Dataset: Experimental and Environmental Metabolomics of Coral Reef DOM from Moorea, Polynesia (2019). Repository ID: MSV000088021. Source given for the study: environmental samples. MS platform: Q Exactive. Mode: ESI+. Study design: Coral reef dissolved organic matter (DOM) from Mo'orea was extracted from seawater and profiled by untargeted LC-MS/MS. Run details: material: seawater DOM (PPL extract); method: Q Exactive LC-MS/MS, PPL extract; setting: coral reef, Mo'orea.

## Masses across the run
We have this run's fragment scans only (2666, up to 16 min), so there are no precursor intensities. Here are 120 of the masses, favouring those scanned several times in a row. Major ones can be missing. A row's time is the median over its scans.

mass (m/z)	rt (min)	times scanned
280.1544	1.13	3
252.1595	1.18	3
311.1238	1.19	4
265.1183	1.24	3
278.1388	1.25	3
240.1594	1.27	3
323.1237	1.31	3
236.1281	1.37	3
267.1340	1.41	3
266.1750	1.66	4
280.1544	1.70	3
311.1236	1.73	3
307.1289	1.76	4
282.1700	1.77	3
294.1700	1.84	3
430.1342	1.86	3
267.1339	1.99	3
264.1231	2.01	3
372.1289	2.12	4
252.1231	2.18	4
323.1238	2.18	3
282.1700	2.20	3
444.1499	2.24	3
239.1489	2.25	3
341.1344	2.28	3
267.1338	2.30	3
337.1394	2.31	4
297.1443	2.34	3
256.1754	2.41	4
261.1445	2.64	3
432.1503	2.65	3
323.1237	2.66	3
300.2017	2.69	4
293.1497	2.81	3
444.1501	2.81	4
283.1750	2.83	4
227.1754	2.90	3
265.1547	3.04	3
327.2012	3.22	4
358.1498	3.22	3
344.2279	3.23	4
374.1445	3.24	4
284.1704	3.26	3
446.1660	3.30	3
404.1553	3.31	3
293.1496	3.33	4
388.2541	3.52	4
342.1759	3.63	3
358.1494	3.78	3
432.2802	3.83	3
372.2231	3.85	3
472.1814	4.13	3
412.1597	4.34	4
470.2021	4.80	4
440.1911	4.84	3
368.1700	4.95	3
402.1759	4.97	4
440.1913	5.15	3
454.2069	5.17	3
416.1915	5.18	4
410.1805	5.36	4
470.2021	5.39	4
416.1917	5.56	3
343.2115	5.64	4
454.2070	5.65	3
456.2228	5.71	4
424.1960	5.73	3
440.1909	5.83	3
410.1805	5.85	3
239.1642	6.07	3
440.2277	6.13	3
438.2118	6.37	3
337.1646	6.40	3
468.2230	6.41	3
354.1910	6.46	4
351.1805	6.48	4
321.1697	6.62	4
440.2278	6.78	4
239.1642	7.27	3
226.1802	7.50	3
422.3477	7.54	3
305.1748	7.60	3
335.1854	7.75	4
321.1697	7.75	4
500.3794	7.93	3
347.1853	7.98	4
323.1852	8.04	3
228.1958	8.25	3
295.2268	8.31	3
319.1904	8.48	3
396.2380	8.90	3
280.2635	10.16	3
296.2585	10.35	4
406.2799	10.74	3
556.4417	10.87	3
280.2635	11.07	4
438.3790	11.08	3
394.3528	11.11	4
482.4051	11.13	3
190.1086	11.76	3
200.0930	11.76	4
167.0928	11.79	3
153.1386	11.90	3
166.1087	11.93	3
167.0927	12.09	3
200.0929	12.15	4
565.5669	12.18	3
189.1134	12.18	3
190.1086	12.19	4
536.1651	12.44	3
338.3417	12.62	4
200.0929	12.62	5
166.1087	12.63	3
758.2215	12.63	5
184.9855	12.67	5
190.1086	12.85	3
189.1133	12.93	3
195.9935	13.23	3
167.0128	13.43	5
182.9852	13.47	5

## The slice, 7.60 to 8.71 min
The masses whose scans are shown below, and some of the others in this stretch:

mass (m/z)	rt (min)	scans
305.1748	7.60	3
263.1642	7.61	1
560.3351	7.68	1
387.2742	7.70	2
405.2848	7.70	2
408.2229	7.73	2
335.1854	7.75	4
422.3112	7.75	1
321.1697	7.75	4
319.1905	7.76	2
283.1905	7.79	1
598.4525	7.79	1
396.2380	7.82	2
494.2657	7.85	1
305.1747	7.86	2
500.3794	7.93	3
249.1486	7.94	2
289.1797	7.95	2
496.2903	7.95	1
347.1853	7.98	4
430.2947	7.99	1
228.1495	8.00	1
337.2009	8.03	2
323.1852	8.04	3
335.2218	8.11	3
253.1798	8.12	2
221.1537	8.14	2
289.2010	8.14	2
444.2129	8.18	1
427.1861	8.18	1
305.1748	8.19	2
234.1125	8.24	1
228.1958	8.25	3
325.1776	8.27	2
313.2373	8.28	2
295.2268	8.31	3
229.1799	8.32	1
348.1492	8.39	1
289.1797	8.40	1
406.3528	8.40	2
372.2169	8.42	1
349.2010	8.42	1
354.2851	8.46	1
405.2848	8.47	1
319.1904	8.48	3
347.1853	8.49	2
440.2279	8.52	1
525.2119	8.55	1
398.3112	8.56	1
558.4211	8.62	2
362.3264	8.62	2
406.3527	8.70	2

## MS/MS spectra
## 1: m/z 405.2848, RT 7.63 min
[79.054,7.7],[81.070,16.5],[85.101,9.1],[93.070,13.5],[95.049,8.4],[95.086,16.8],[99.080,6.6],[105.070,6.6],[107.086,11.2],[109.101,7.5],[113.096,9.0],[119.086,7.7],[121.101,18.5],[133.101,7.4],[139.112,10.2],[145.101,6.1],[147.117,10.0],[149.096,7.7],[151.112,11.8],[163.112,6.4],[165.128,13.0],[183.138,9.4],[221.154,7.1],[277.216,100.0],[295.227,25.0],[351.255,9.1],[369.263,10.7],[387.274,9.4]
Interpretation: A weak lead: MG 18:1;O3, C21H40O7, [M+H]+.
Peaks:
- 79.054 = C6H7+
- 81.070 = C6H9+
- 85.101 = C6H13+
- 93.070 = C7H9+
- 95.049 = C6H7O+
- 95.086 = C7H11+
- 99.080 = C6H11O+
- 105.070 = C8H9+
- 107.086 = C8H11+
- 109.101 = C8H13+
- 113.096 = C7H13O+
- 119.086 = C9H11+
- 121.101 = C9H13+
- 133.101 = C10H13+
- 139.112 = C9H15O+
- 145.101 = C11H13+
- 147.117 = C11H15+
- 149.096 = C10H13O+
- 151.112 = C10H15O+
- 163.112 = C11H15O+
- 165.128 = C11H17O+
- 183.138 = C11H19O2+
- 221.154 = C14H21O2+
- 277.216 = C18H29O2+
- 295.227 = C18H31O3+
- 369.263 = C21H37O5+ (loss of 2 H2O)
- 387.274 = C21H39O6+ (loss of H2O)

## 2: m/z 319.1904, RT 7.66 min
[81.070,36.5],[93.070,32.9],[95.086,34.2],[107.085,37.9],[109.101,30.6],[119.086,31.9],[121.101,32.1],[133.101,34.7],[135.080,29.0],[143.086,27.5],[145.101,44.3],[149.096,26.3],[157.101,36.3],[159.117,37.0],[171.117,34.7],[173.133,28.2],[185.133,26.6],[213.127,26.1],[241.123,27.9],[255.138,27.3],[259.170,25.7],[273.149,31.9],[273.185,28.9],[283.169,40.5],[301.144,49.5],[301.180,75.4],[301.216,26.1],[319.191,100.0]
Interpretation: Ion formula C19H27O4+; adduct and structure open.
Peaks:
- 81.070 = C6H9+
- 93.070 = C7H9+
- 95.086 = C7H11+
- 107.085 = C8H11+
- 109.101 = C8H13+
- 119.086 = C9H11+
- 121.101 = C9H13+
- 133.101 = C10H13+
- 135.080 = C9H11O+
- 143.086 = C11H11+
- 145.101 = C11H13+
- 149.096 = C10H13O+
- 157.101 = C12H13+
- 159.117 = C12H15+
- 171.117 = C13H15+
- 173.133 = C13H17+
- 185.133 = C14H17+
- 213.127 = C15H17O+
- 241.123 = C16H17O2+
- 255.138 = C17H19O2+
- 259.170 = C17H23O2+ (loss of C2H4O2)
- 273.149 = C17H21O3+ (loss of C2H6O)
- 273.185 = C18H25O2+ (loss of CH2O2)
- 283.169 = C19H23O2+ (loss of 2 H2O)
- 301.180 = C19H25O3+ (loss of H2O)
- 319.191 = C19H27O4+ (precursor)

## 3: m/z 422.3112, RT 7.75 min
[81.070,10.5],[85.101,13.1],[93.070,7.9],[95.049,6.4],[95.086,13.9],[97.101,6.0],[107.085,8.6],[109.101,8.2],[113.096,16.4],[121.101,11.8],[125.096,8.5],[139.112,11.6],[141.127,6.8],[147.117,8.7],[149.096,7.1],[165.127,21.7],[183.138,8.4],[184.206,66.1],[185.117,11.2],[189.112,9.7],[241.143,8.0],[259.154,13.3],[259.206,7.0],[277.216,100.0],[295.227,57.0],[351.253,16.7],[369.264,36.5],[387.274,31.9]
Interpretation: Elutes with scan 1, and together they fit one molecule, C21H40O7, as [M+H]+ there and [M+NH4]+ here. So this ion is probably C21H44NO7+.
Peaks:
- 81.070 = C6H9+
- 85.101 = C6H13+
- 93.070 = C7H9+
- 95.049 = C6H7O+
- 95.086 = C7H11+
- 97.101 = C7H13+
- 107.085 = C8H11+
- 109.101 = C8H13+
- 113.096 = C7H13O+
- 121.101 = C9H13+
- 125.096 = C8H13O+
- 139.112 = C9H15O+
- 141.127 = C9H17O+
- 147.117 = C11H15+
- 149.096 = C10H13O+
- 165.127 = C11H17O+
- 183.138 = C11H19O2+
- 184.206 = C12H26N+
- 185.117 = C10H17O3+
- 189.112 = C9H17O4+
- 259.206 = C18H27O+
- 277.216 = C18H29O2+
- 295.227 = C18H31O3+
- 351.253 = C21H35O4+
- 369.264 = C21H37O5+ (loss of 2 H2O + NH3)
- 387.274 = C21H39O6+ (loss of H2O + NH3)

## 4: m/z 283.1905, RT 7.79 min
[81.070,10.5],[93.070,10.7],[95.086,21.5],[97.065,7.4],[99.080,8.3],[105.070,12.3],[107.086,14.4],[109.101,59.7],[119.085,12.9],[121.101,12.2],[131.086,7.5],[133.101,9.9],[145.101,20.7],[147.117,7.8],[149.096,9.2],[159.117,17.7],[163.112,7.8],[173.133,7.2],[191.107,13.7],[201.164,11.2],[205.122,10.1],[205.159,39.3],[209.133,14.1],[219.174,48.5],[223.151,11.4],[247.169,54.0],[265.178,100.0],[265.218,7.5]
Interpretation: Likely formula C16H26O4 ([M+H]+, ion C16H27O4+).
Peaks:
- 81.070 = C6H9+
- 93.070 = C7H9+
- 95.086 = C7H11+
- 97.065 = C6H9O+
- 99.080 = C6H11O+
- 105.070 = C8H9+
- 107.086 = C8H11+
- 109.101 = C8H13+
- 119.085 = C9H11+
- 121.101 = C9H13+
- 131.086 = C10H11+
- 133.101 = C10H13+
- 145.101 = C11H13+
- 147.117 = C11H15+
- 149.096 = C10H13O+
- 163.112 = C11H15O+
- 173.133 = C13H17+
- 201.164 = C15H21+
- 205.122 = C13H17O2+
- 205.159 = C14H21O+ (loss of C2H6O3)
- 219.174 = C15H23O+ (loss of CH2O2 + H2O)
- 247.169 = C16H23O2+ (loss of 2 H2O)

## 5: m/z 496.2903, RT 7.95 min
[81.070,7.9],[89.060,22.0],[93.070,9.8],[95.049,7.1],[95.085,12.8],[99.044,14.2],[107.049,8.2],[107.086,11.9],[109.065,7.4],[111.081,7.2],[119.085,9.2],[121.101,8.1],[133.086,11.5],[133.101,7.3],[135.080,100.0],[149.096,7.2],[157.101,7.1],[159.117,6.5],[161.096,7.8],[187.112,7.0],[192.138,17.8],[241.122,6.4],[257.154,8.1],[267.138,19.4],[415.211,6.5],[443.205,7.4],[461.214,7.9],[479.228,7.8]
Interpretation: Likely formula C26H38O8 ([M+NH4]+, ion C26H42NO8+).
Peaks:
- 81.070 = C6H9+
- 89.060 = C4H9O2+
- 93.070 = C7H9+
- 95.049 = C6H7O+
- 95.085 = C7H11+
- 99.044 = C5H7O2+
- 107.049 = C7H7O+
- 107.086 = C8H11+
- 109.065 = C7H9O+
- 111.081 = C7H11O+
- 119.085 = C9H11+
- 121.101 = C9H13+
- 133.086 = C6H13O3+
- 133.101 = C10H13+
- 135.080 = C9H11O+
- 149.096 = C10H13O+
- 157.101 = C12H13+
- 159.117 = C12H15+
- 161.096 = C11H13O+
- 187.112 = C13H15O+
- 192.138 = C12H18NO+
- 241.122 = C16H17O2+
- 257.154 = C17H21O2+
- 267.138 = C18H19O2+
- 415.211 = C24H31O6+

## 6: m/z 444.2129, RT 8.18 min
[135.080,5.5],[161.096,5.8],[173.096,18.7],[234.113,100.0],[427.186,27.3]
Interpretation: Ion formula C23H30N3O6+; adduct and structure open. Class: Benzene and substituted derivatives.
Peaks:
- 135.080 = C9H11O+
- 161.096 = C11H13O+
- 173.096 = C12H13O+
- 234.113 = C13H16NO3+
- 427.186 = C23H27N2O6+ (loss of NH3)

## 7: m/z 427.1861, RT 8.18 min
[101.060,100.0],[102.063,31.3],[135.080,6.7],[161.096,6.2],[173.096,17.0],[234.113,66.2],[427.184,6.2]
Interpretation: Tentatively CC(C)(c1ccc(OCC2CNC(=O)O2)cc1)c1ccc(OCC2CNC(=O)O2)cc1 (C23H26N2O6, [M+H]+).
Chance of each structure for C23H26N2O6 [M+H]+:
- CC(C)(c1ccc(OCC2CNC(=O)O2)cc1)c1ccc(OCC2CNC(=O)O2)cc1, p=51%
- CC(C)(c1ccc(OCC2COC(=N)O2)cc1)c1ccc(OCC2COC(=N)O2)cc1 (in silico), p=3%
- none of these, p=46%
Peaks:
- 101.060 = C5H9O2+
- 135.080 = C9H11O+
- 161.096 = C11H13O+
- 173.096 = C12H13O+
- 234.113 = C13H16NO3+
- 427.184 = C23H27N2O6+ (precursor)

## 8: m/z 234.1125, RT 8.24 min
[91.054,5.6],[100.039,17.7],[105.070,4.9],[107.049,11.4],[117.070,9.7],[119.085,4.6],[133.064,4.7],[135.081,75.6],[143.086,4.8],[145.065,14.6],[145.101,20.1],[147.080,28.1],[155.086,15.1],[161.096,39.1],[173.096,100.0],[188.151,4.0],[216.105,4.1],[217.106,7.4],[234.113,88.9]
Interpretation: Level 3: related to the [M+H]+ ion of Metaxalone, Cc1cc(C)cc(OCC2CNC(=O)O2)c1, with +C (+12.0000 Da). Formula C13H15NO3, [M+H]+. The scaffold is a hypothesis.
Peaks:
- 91.054 = C7H7+
- 100.039 = C4H6NO2+
- 105.070 = C8H9+
- 107.049 = C7H7O+
- 117.070 = C9H9+
- 119.085 = C9H11+
- 135.081 = C9H11O+ (loss of C4H5NO2)
- 143.086 = C11H11+ (loss of C2H5NO3)
- 145.065 = C10H9O+ (loss of C3H7NO2)
- 145.101 = C11H13+ (loss of C2H3NO3)
- 147.080 = C10H11O+ (loss of C3H5NO2)
- 155.086 = C12H11+ (loss of CH5NO3)
- 161.096 = C11H13O+ (loss of C2H3NO2)
- 173.096 = C12H13O+ (loss of CH3NO2)
- 234.113 = C13H16NO3+ (precursor)

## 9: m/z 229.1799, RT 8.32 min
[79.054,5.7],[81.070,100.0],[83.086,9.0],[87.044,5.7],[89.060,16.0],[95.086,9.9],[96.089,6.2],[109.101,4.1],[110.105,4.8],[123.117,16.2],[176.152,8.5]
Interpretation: Likely formula C13H24O3 ([M+H]+, ion C13H25O3+).
Peaks:
- 79.054 = C6H7+
- 81.070 = C6H9+
- 83.086 = C6H11+
- 87.044 = C4H7O2+
- 95.086 = C7H11+
- 109.101 = C8H13+
- 123.117 = C9H15+

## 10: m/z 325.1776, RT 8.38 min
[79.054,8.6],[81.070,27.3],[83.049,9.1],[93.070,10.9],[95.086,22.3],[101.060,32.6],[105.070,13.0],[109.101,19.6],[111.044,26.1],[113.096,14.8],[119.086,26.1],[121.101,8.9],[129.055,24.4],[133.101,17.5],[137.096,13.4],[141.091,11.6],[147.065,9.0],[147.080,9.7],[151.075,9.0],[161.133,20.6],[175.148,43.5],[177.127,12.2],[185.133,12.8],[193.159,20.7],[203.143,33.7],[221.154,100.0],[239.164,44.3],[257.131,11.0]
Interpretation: Tentative composition C14H30O6P+. This ion alone may not settle the call.
Peaks:
- 79.054 = C6H7+
- 81.070 = C6H9+
- 83.049 = C5H7O+
- 93.070 = C7H9+
- 95.086 = C7H11+
- 101.060 = C5H9O2+
- 105.070 = C8H9+
- 109.101 = C8H13+
- 111.044 = C6H7O2+
- 113.096 = C7H13O+
- 119.086 = C9H11+
- 121.101 = C9H13+
- 129.055 = C6H9O3+
- 133.101 = C10H13+
- 137.096 = C9H13O+
- 141.091 = C8H13O2+
- 147.080 = C10H11O+
- 151.075 = C9H11O2+
- 161.133 = C12H17+
- 175.148 = C13H19+
- 177.127 = C12H17O+
- 193.159 = C13H21O+
- 221.154 = C14H21O2+
- 239.164 = C14H23O3+
- 257.131 = C13H22O3P+

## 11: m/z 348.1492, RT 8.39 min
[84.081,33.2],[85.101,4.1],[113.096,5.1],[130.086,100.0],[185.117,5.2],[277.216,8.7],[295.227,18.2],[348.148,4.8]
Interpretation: By mass alone: 130.086 C6H12NO2+, 113.096 C7H13O+, 84.081 C5H10N+. Commonly read as 84.081 (lysine or pipecolate immonium), though other structures fit.

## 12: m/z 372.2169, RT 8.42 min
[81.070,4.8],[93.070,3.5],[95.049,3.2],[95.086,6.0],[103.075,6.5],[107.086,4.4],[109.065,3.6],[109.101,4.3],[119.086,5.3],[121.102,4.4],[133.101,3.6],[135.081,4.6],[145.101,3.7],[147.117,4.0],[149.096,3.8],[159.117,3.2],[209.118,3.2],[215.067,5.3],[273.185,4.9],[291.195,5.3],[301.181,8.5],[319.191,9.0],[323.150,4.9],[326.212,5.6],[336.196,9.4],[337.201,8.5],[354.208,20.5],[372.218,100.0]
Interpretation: Ion formula C22H30NO4+; adduct and structure open.
Peaks:
- 81.070 = C6H9+
- 93.070 = C7H9+
- 95.049 = C6H7O+
- 95.086 = C7H11+
- 103.075 = C5H11O2+
- 107.086 = C8H11+
- 109.065 = C7H9O+
- 109.101 = C8H13+
- 119.086 = C9H11+
- 121.102 = C9H13+
- 133.101 = C10H13+
- 135.081 = C9H11O+
- 145.101 = C11H13+
- 147.117 = C11H15+
- 149.096 = C10H13O+
- 159.117 = C12H15+
- 209.118 = C12H17O3+
- 273.185 = C18H25O2+ (loss of C4H5NO2)
- 291.195 = C18H27O3+ (loss of C4H3NO)
- 301.181 = C19H25O3+ (loss of C3H5NO)
- 319.191 = C19H27O4+ (loss of C3H3N)
- 326.212 = C21H28NO2+ (loss of CH2O2)
- 336.196 = C22H26NO2+ (loss of 2 H2O)
- 372.218 = C22H30NO4+ (precursor)

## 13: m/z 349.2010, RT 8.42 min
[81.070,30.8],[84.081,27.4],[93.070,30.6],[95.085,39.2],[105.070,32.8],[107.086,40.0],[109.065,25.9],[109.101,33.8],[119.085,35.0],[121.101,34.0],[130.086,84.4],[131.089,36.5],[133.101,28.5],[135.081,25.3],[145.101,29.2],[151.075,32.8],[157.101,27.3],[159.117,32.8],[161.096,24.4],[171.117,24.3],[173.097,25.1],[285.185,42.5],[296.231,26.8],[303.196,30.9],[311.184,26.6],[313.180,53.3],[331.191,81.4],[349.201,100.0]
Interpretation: Neutral losses: H2O to 331.191, 2 H2O to 313.180, CH2O2 to 303.196, CH2O2 + H2O to 285.185. By mass alone: 171.117 C13H15+, 159.117 C12H15+, 157.101 C12H13+, 151.075 C9H11O2+, 145.101 C11H13+, 135.081 C9H11O+, 133.101 C10H13+, 130.086 C6H12NO2+, 121.101 C9H13+, 119.085 C9H11+, 109.101 C8H13+, 109.065 C7H9O+, 107.086 C8H11+, 105.070 C8H9+, 95.085 C7H11+, 93.070 C7H9+, 84.081 C5H10N+, 81.070 C6H9+. Commonly read as 84.081 (lysine or pipecolate immonium), though other structures fit.

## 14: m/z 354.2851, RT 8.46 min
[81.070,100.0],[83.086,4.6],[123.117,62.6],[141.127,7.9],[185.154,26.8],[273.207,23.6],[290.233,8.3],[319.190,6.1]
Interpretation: By mass alone: 141.127 C9H17O+, 123.117 C9H15+, 81.070 C6H9+.

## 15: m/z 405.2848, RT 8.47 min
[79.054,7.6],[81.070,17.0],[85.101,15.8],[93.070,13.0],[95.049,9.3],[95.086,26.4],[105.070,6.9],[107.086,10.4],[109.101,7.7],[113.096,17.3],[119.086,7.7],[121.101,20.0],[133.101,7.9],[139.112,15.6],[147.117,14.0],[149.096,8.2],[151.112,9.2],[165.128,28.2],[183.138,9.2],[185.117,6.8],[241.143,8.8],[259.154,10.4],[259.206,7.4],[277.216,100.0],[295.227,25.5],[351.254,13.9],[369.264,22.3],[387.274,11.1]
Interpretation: A weak lead: MG 18:1;O3, C21H40O7, [M+H]+.
Peaks:
- 79.054 = C6H7+
- 81.070 = C6H9+
- 85.101 = C6H13+
- 93.070 = C7H9+
- 95.049 = C6H7O+
- 95.086 = C7H11+
- 105.070 = C8H9+
- 107.086 = C8H11+
- 109.101 = C8H13+
- 113.096 = C7H13O+
- 119.086 = C9H11+
- 121.101 = C9H13+
- 133.101 = C10H13+
- 139.112 = C9H15O+
- 147.117 = C11H15+
- 149.096 = C10H13O+
- 151.112 = C10H15O+
- 165.128 = C11H17O+
- 183.138 = C11H19O2+
- 185.117 = C10H17O3+
- 259.154 = C13H23O5+
- 259.206 = C18H27O+
- 277.216 = C18H29O2+
- 295.227 = C18H31O3+
- 351.254 = C21H35O4+ (loss of 3 H2O)
- 369.264 = C21H37O5+ (loss of 2 H2O)
- 387.274 = C21H39O6+ (loss of H2O)

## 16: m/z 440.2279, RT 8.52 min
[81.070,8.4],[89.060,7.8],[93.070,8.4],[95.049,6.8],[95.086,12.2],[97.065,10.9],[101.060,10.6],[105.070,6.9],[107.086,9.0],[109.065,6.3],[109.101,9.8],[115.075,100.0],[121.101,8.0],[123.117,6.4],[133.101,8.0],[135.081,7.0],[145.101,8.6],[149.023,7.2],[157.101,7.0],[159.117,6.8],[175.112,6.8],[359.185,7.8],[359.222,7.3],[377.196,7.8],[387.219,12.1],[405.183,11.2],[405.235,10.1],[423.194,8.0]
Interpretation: Likely formula C22H30O8 ([M+NH4]+, ion C22H34NO8+). This scan alone may not settle the call.
Peaks:
- 81.070 = C6H9+
- 89.060 = C4H9O2+
- 93.070 = C7H9+
- 95.049 = C6H7O+
- 95.086 = C7H11+
- 97.065 = C6H9O+
- 101.060 = C5H9O2+
- 105.070 = C8H9+
- 107.086 = C8H11+
- 109.065 = C7H9O+
- 109.101 = C8H13+
- 115.075 = C6H11O2+
- 121.101 = C9H13+
- 123.117 = C9H15+
- 133.101 = C10H13+
- 135.081 = C9H11O+
- 145.101 = C11H13+
- 149.023 = C8H5O3+
- 157.101 = C12H13+
- 159.117 = C12H15+
- 175.112 = C12H15O+
- 359.185 = C21H27O5+
- 377.196 = C21H29O6+ (loss of CH5NO2)

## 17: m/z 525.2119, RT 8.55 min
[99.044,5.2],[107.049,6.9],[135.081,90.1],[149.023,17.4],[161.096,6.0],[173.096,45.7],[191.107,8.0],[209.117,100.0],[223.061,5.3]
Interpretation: Formula candidates: C29H33O9+ 0.86. Under C29H33O9+: fragment formulas: 223.061 C11H11O5+, 209.117 C12H17O3+, 191.107 C12H15O2+, 173.096 C12H13O+, 161.096 C11H13O+, 149.023 C8H5O3+, 135.081 C9H11O+, 107.049 C7H7O+, 99.044 C5H7O2+.

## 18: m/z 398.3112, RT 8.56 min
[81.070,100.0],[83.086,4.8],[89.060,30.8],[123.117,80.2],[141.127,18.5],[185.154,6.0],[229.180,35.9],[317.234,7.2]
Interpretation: Tentative composition C19H44NO7+.
Peaks:
- 81.070 = C6H9+
- 83.086 = C6H11+
- 89.060 = C4H9O2+
- 123.117 = C9H15+
- 141.127 = C9H17O+
- 185.154 = C11H21O2+

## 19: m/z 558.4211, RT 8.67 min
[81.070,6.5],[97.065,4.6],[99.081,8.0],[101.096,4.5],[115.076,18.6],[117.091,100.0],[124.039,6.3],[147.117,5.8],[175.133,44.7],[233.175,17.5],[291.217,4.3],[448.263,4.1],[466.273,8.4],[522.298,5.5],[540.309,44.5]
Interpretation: [M+NH4]+ of C27H56O10; probably PPG (9), CC(O)COC(C)COC(C)COC(C)COC(C)COC(C)COC(C)COC(C)COC(C)CO or a near isomer. Class: Organooxygen compounds.
Chance of each structure for C27H56O10 [M+NH4]+:
- PPG (9), CC(O)COC(C)COC(C)COC(C)COC(C)COC(C)COC(C)COC(C)COC(C)CO, p=37%
- none of these, p=63%
Peaks:
- 81.070 = C6H9+
- 97.065 = C6H9O+
- 99.081 = C6H11O+
- 101.096 = C6H13O+
- 115.076 = C6H11O2+
- 117.091 = C6H13O2+
- 147.117 = C11H15+
- 175.133 = C9H19O3+
- 233.175 = C12H25O4+
- 291.217 = C15H31O5+

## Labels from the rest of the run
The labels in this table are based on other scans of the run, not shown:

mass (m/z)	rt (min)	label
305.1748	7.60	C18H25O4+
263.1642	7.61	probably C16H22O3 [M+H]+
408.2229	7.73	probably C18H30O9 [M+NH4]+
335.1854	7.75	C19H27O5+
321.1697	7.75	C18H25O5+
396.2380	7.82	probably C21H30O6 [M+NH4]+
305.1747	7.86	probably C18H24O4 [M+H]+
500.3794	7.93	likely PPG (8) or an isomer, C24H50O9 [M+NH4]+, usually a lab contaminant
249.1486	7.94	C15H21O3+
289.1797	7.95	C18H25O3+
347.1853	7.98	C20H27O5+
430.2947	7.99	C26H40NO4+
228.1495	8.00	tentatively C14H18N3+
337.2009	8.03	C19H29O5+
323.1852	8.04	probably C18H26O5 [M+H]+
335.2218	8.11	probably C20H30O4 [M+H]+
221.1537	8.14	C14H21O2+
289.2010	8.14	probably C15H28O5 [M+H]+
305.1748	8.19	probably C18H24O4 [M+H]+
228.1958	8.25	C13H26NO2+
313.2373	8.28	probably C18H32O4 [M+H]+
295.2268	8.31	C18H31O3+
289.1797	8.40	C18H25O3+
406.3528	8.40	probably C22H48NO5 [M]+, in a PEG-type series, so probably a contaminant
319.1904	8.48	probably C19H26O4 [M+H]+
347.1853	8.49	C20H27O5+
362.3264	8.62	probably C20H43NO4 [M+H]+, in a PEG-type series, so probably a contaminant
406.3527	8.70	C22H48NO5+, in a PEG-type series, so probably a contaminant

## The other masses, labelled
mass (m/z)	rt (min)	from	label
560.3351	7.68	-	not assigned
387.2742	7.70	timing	probably [M+H-H2O]+ of the molecule that gives 405.2848 (tentatively MG 18:1;O3)
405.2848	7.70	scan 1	tentatively MG 18:1;O3, C21H40O7 [M+H]+
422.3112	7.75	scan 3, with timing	probably [M+NH4]+ of the molecule that gives 405.2848 (tentatively MG 18:1;O3)
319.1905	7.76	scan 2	C19H27O4+
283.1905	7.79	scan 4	probably C16H26O4 [M+H]+
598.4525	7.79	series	likely a PEG-type polymer or detergent, one of a series with steps of C2H4O
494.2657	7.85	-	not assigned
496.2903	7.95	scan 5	probably C26H38O8 [M+NH4]+
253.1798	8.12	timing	probably [M+H-2H2O]+ of the molecule that gives 289.2010 (C15H28O5)
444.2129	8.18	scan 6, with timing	probably [M+NH4]+ of the molecule that gives 427.1861 (C23H26N2O6), usually a lab contaminant
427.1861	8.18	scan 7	tentatively CC(C)(c1ccc(OCC2CNC(=O)O2)cc1)c1ccc(OCC2CNC(=O)O2)cc1, C23H26N2O6 [M+H]+, usually a lab contaminant
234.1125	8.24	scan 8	probably C13H15NO3 [M+H]+
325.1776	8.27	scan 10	tentatively C14H30O6P+
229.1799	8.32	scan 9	probably C13H24O3 [M+H]+
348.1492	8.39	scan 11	not assigned
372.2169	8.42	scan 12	C22H30NO4+
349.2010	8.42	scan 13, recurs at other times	not assigned (perhaps background, or a peak's tail)
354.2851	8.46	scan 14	not assigned
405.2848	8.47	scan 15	tentatively MG 18:1;O3, C21H40O7 [M+H]+
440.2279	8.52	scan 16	probably C22H30O8 [M+NH4]+
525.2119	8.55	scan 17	not assigned
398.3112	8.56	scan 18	tentatively C19H44NO7+
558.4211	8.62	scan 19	likely PPG (9) or an isomer, C27H56O10 [M+NH4]+, usually a lab contaminant

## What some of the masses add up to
- At 7.70 min, 3 masses probably come from one molecule, tentatively MG 18:1;O3 (C21H40O7): 405.2848 [M+H]+, 422.3112 [M+NH4]+ and 387.2742 [M+H-H2O]+.
- At 8.14 min, 2 masses probably come from one molecule, C15H28O5: 289.2010 [M+H]+ and 253.1798 [M+H-2H2O]+.
- At 8.18 min, 2 masses probably come from one molecule, tentatively CC(C)(c1ccc(OCC2CNC(=O)O2)cc1)c1ccc(OCC2CNC(=O)O2)cc1 (C23H26N2O6), usually a lab contaminant: 427.1861 [M+H]+ and 444.2129 [M+NH4]+.